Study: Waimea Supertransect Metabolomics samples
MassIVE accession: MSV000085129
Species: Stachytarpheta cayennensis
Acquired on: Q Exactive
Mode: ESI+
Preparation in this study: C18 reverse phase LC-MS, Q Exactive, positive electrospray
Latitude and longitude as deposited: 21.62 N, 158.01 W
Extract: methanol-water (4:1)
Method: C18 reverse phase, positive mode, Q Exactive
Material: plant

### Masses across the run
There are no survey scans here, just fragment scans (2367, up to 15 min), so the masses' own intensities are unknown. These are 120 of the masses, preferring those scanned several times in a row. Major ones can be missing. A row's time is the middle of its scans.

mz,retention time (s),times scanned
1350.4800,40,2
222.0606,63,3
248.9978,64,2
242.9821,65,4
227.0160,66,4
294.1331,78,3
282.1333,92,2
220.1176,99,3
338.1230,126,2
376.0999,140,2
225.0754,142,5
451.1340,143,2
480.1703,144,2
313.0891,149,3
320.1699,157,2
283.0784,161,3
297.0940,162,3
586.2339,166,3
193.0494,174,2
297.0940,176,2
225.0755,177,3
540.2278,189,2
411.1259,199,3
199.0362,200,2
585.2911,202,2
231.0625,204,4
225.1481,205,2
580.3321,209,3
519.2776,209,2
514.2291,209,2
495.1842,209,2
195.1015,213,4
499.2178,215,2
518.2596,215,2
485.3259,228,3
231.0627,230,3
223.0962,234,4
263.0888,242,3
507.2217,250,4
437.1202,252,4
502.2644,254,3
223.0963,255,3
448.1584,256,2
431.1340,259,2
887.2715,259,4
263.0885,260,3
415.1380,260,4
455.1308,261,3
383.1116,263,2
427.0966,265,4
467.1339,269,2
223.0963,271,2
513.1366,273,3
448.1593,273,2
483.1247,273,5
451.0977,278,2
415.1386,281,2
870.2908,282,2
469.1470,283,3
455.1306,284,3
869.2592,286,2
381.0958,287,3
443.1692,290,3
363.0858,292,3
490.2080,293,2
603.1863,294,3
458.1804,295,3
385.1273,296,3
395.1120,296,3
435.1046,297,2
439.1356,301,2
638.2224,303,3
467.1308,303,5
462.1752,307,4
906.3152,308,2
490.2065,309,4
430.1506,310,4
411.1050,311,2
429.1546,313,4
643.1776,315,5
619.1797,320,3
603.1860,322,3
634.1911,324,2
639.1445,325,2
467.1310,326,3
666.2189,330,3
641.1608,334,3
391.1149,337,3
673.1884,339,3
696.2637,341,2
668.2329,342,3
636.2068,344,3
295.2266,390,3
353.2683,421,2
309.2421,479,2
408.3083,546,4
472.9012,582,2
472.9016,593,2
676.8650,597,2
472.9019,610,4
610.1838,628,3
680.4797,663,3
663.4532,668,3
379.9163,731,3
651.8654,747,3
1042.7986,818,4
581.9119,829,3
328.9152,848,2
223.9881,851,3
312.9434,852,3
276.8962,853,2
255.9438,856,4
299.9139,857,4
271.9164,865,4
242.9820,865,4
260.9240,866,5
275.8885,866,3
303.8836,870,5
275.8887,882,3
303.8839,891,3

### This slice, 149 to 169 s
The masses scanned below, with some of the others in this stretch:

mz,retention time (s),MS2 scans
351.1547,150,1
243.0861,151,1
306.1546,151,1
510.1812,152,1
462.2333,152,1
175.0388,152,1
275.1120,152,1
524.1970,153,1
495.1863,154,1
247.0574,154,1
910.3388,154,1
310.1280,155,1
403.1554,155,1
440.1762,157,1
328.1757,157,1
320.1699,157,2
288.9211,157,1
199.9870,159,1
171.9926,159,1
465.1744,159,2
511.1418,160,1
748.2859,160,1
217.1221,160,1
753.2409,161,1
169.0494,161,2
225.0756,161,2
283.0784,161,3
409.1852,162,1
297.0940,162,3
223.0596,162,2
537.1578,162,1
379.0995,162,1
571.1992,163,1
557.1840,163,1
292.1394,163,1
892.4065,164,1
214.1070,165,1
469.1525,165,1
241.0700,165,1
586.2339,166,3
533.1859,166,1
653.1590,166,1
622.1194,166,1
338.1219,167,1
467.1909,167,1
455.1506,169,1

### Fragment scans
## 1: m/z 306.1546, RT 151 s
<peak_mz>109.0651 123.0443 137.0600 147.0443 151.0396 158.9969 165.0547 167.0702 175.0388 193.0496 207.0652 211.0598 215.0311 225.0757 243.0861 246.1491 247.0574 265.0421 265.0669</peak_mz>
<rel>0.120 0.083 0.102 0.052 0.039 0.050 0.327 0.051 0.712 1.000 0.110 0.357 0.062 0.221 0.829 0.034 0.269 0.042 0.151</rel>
C13H24NO7+; most likely C13H20O7 as [M+NH4]+. No structure assigned.
Fragment ions: 109.0651 C7H9O+ | 123.0443 C7H7O2+ | 137.0600 C8H9O2+ | 147.0443 C9H7O2+ | 165.0547 C9H9O3+ | 167.0702 C9H11O3+ | 175.0388 C10H7O3+ | 193.0496 C10H9O4+ | 207.0652 C11H11O4+ | 211.0598 C10H11O5+ | 225.0757 C11H13O5+ | 243.0861 C11H15O6+

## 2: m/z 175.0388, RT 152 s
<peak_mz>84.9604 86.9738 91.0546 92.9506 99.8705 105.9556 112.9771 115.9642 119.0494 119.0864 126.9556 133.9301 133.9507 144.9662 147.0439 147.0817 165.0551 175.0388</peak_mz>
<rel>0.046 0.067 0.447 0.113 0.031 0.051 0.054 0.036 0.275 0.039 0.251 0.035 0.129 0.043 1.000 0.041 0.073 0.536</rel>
Ion formula C10H7O3+; adduct and structure open. This scan alone may not settle the call.
Fragment ions: 91.0546 C7H7+ | 119.0494 C8H7O+ | 147.0439 C9H7O2+ | 175.0388 precursor

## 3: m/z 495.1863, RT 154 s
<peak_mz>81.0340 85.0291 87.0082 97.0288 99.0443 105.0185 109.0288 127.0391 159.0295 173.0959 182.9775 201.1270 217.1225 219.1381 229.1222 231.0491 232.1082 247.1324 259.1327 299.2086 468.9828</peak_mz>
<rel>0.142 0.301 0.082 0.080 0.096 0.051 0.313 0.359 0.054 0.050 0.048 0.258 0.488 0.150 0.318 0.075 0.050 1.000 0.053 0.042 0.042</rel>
C24H31O11+; most likely C24H30O11 as [M+H]+. No structure assigned.
Fragment ions: 81.0340 C5H5O+ | 85.0291 C4H5O2+ | 87.0082 C3H3O3+ | 97.0288 C5H5O2+ | 99.0443 C5H7O2+ | 105.0185 C3H5O4+ | 109.0288 C6H5O2+ | 127.0391 C6H7O3+ | 159.0295 C6H7O5+ | 173.0959 C12H13O+ | 201.1270 C14H17O+ | 217.1225 C14H17O2+ | 219.1381 C14H19O2+ | 229.1222 C15H17O2+ | 247.1324 C15H19O3+ | 259.1327 C16H19O3+

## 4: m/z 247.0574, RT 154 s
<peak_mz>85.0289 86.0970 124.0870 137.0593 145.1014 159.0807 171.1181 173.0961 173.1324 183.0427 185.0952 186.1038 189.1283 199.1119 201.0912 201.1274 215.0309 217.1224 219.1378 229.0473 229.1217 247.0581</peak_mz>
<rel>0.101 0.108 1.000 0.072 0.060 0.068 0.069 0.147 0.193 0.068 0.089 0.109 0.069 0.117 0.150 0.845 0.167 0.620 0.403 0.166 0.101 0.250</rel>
Precursor loses H2O to 229.0473, CH4O to 215.0309. Fragments with one fitting formula: 124.0870 C6H10N3+, 85.0289 C4H5O2+.

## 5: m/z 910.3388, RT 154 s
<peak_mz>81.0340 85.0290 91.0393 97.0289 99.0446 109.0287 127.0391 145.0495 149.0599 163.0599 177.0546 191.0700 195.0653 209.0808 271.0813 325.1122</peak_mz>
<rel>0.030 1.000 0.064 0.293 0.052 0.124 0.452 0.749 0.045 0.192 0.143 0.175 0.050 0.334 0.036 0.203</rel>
C35H60NO26+; most likely C35H56O26 as [M+NH4]+. No structure assigned.
Fragment ions: 85.0290 C4H5O2+ | 91.0393 C3H7O3+ | 97.0289 C5H5O2+ | 99.0446 C5H7O2+ | 109.0287 C6H5O2+ | 127.0391 C6H7O3+ | 145.0495 C6H9O4+ | 149.0599 C9H9O2+ | 163.0599 C6H11O5+ | 177.0546 C10H9O3+ | 191.0700 C11H11O3+ | 195.0653 C10H11O4+ | 209.0808 C11H13O4+

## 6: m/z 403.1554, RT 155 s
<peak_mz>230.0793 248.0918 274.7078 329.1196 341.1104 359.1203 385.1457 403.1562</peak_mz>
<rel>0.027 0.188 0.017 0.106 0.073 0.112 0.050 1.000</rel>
Best ion formula, uncertain: C16H28NaO10+. This scan alone may not settle the call.

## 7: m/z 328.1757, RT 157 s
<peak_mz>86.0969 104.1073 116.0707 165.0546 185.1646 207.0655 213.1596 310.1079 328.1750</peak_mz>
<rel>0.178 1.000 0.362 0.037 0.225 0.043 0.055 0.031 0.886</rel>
Fragments with one fitting formula: 116.0707 C5H10NO2+, 104.1073 C5H14NO+, 86.0969 C5H12N+. Tentative formulas, best first: C16H26NO6+, score 0.48.

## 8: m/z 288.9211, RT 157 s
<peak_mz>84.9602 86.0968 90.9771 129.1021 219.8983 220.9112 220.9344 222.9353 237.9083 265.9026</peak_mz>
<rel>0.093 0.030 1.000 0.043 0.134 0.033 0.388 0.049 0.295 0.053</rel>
Reads as inorganic or metal-containing ion.

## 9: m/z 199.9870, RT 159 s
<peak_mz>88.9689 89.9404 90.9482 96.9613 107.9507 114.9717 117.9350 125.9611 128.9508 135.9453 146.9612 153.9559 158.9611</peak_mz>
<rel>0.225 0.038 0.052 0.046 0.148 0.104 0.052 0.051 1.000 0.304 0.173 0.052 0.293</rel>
Reads as inorganic or metal-containing ion.

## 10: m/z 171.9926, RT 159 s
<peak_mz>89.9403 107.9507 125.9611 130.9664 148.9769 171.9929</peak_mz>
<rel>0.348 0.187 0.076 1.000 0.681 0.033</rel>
Reads as inorganic or metal-containing ion.

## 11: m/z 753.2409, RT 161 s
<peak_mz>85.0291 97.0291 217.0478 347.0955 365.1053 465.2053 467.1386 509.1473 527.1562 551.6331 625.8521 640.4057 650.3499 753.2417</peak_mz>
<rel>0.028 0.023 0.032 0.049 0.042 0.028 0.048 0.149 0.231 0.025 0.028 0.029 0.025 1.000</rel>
C29H46NaO21+; most likely C29H46O21 as [M+Na]+. No structure assigned.
Fragment ions: 85.0291 C4H5O2+ | 97.0291 C5H5O2+ | 217.0478 C10H10NaO4+ | 347.0955 C12H20NaO10+ | 365.1053 C12H22NaO11+ | 509.1473 C18H30NaO15+ | 753.2417 precursor

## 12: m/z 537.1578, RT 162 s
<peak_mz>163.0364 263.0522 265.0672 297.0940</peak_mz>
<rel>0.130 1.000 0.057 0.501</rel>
C23H30NaO13+; most likely C23H30O13 as [M+Na]+. No structure assigned.
Fragment ions: 163.0364 C7H8NaO3+ | 263.0522 C11H12NaO6+ | 297.0940 C12H18NaO7+

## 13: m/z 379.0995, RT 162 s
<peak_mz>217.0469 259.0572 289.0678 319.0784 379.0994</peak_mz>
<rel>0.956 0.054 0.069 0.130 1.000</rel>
C16H20NaO9+; most likely C16H20O9 as [M+Na]+. No structure assigned.
Chance of each structure for C16H20O9 [M+Na]+: Gentiopicroside, C=CC1C2=CCOC(=O)C2=COC1OC1OC(CO)C(O)C(O)C1O (0.13) | CCC(=O)c1ccc(O)c(C(=O)OCC2OC(O)C(O)C(O)C2O)c1 (0.03) | HY-N2723, COc1cc(C=CC(=O)OCC2OC(O)C(O)C(O)C2O)ccc1O (0.03) | not listed (0.81)
Fragment ions: 217.0469 C10H10NaO4+ | 259.0572 C12H12NaO5+ | 289.0678 C13H14NaO6+ | 319.0784 C14H16NaO7+ | 379.0994 precursor

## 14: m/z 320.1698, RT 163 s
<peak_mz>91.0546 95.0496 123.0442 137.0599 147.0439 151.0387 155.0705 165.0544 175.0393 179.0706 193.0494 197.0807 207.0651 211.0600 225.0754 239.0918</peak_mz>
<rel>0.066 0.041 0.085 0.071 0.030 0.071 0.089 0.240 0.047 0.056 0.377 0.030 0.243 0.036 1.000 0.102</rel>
Best ion formula, uncertain: C14H26NO7+.
Fragment ions: 91.0546 C7H7+ | 95.0496 C6H7O+ | 123.0442 C7H7O2+ | 137.0599 C8H9O2+ | 151.0387 C8H7O3+ | 155.0705 C8H11O3+ | 165.0544 C9H9O3+ | 175.0393 C10H7O3+ | 207.0651 C11H11O4+ | 225.0754 C11H13O5+ | 239.0918 C12H15O5+

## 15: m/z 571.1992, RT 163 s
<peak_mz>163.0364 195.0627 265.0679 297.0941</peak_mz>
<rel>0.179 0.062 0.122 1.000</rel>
Ion formula C24H36NaO14+; adduct and structure open.
Fragment ions: 163.0364 C7H8NaO3+ | 195.0627 C8H12NaO4+ | 265.0679 C11H14NaO6+ | 297.0941 C12H18NaO7+

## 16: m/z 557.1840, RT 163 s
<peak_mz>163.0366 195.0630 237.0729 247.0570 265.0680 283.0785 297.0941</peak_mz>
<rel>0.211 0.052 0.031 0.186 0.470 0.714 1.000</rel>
Best ion formula, uncertain: C23H34NaO14+.
Fragment ions: 163.0366 C7H8NaO3+ | 195.0630 C8H12NaO4+ | 265.0680 C11H14NaO6+ | 283.0785 C11H16NaO7+ | 297.0941 C12H18NaO7+

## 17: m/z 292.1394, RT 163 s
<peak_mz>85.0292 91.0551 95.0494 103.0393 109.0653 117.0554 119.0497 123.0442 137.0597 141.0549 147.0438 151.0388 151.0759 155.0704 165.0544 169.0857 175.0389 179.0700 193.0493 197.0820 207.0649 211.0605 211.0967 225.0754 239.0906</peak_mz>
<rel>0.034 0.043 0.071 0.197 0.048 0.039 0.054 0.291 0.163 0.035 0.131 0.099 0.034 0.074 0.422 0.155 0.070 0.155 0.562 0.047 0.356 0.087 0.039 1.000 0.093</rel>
C12H22NO7+; most likely C12H18O7 as [M+NH4]+. No structure assigned.
Chance of each structure for C12H18O7 [M+NH4]+: COC(=O)C1C(OC)OC(O)C2C(C)OC(=O)CC12 (0.10) | not listed (0.90)
Fragment ions: 91.0551 C7H7+ | 95.0494 C6H7O+ | 103.0393 C4H7O3+ | 109.0653 C7H9O+ | 119.0497 C8H7O+ | 123.0442 C7H7O2+ | 137.0597 C8H9O2+ | 147.0438 C9H7O2+ | 151.0388 C8H7O3+ | 155.0704 C8H11O3+ | 165.0544 C9H9O3+ | 169.0857 C9H13O3+ | 175.0389 C10H7O3+ | 179.0700 C10H11O3+ | 193.0493 C10H9O4+ | 197.0820 C10H13O4+ | 207.0649 C11H11O4+ | 211.0605 C10H11O5+ | 225.0754 C11H13O5+

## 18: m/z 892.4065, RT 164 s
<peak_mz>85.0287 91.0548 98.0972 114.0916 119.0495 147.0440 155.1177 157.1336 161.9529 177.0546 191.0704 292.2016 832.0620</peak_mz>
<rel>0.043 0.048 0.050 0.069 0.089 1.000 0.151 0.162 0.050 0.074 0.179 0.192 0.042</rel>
Best ion formula, uncertain: C43H62N3O17+.
Fragment ions: 85.0287 C4H5O2+ | 91.0548 C7H7+ | 98.0972 C6H12N+ | 114.0916 C6H12NO+ | 119.0495 C8H7O+ | 147.0440 C9H7O2+ | 155.1177 C8H15N2O+ | 157.1336 C8H17N2O+ | 177.0546 C10H9O3+ | 191.0704 C11H11O3+ | 292.2016 C16H26N3O2+

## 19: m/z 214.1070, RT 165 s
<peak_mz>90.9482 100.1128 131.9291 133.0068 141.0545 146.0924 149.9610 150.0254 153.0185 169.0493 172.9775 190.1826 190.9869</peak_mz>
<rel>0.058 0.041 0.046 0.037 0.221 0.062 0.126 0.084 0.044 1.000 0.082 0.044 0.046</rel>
Best ion formula, uncertain: C10H16NO4+.
Fragment ions: 100.1128 C6H14N+ | 141.0545 C7H9O3+ | 169.0493 C8H9O4+

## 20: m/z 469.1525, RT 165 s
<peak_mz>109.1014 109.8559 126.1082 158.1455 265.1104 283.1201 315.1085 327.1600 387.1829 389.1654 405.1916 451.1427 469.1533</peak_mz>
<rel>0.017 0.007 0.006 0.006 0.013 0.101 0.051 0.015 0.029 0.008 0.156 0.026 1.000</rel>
Precursor loses H2O to 451.1427. Fragments with one fitting formula: 109.1014 C8H13+. Tentative formulas, best first: C23H25N4O5S+, score 0.09.

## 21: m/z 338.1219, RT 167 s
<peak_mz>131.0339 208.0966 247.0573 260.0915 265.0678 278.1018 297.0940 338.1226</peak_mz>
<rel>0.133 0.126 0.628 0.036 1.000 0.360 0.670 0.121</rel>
Best ion formula, uncertain: C14H21NNaO7+. This ion alone may not settle the call.
Fragment ions: 131.0339 C5H7O4+ | 208.0966 C11H14NO3+ | 247.0573 C11H12NaO5+ | 265.0678 C11H14NaO6+ | 278.1018 C14H16NO5+ | 297.0940 C12H18NaO7+ | 338.1226 precursor

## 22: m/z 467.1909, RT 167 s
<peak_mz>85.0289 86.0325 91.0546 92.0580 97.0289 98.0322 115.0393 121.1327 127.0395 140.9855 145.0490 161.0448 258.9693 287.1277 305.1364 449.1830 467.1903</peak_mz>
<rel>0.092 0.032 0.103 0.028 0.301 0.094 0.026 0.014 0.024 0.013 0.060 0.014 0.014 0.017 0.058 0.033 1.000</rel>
Fragments with one fitting formula: 127.0395 C6H7O3+, 115.0393 C5H7O3+, 97.0289 C5H5O2+, 91.0546 C7H7+, 85.0289 C4H5O2+.

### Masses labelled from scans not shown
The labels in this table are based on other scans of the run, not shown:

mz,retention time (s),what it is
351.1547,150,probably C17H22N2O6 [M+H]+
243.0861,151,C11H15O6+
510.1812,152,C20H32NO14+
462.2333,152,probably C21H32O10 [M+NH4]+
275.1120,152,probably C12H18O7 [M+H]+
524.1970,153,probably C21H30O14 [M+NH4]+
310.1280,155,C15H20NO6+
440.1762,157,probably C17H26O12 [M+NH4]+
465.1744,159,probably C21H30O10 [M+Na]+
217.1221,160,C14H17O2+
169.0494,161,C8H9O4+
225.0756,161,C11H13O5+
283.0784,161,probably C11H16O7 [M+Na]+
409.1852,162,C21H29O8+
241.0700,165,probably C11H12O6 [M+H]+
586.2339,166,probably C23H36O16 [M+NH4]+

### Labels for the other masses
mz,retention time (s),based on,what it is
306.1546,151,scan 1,probably C13H20O7 [M+NH4]+
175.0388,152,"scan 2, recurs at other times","probably C10H7O3+ (perhaps background, or a peak's tail)"
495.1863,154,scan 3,probably C24H30O11 [M+H]+
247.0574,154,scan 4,unknown
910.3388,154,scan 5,probably C35H56O26 [M+NH4]+
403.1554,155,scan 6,tentatively C16H28NaO10+
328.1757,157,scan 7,unknown
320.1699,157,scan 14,tentatively C14H26NO7+
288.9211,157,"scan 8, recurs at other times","probably an inorganic or metal-containing ion (perhaps background, or a peak's tail)"
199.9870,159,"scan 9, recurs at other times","probably an inorganic or metal-containing ion (perhaps background, or a peak's tail)"
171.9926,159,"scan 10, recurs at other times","probably an inorganic or metal-containing ion (perhaps background, or a peak's tail)"
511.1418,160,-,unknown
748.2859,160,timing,probably [M+NH4]+ of the molecule that gives 753.2409 (C29H46O21)
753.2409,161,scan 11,probably C29H46O21 [M+Na]+
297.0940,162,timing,probably [M+Na]+ of the molecule that gives 292.1394 (C12H18O7)
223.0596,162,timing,probably [M+H-H2O]+ of the molecule that gives 241.0700 (C11H12O6)
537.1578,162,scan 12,probably C23H30O13 [M+Na]+
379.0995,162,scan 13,probably C16H20O9 [M+Na]+
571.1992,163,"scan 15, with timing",probably [2M+Na]+ of the molecule that gives 292.1394 (C12H18O7)
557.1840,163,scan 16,tentatively C23H34NaO14+
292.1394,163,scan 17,probably C12H18O7 [M+NH4]+
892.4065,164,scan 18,tentatively C43H62N3O17+
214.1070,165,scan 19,tentatively C10H16NO4+
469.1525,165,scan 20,unknown
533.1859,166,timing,probably [M+H-2H2O]+ of the molecule that gives 586.2339 (C23H36O16)
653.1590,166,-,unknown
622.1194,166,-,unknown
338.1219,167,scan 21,tentatively C14H21NNaO7+
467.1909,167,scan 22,unknown
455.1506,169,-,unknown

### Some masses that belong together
- At 161 s, 2 masses probably come from one molecule, C29H46O21: 753.2409 [M+Na]+ and 748.2859 [M+NH4]+.
- At 163 s, 3 masses probably come from one molecule, C12H18O7: 292.1394 [M+NH4]+, 297.0940 [M+Na]+ and 571.1992 [2M+Na]+.
- At 165 s, 2 masses probably come from one molecule, C11H12O6: 241.0700 [M+H]+ and 223.0596 [M+H-H2O]+.
- At 166 s, 2 masses probably come from one molecule, C23H36O16: 586.2339 [M+NH4]+ and 533.1859 [M+H-2H2O]+.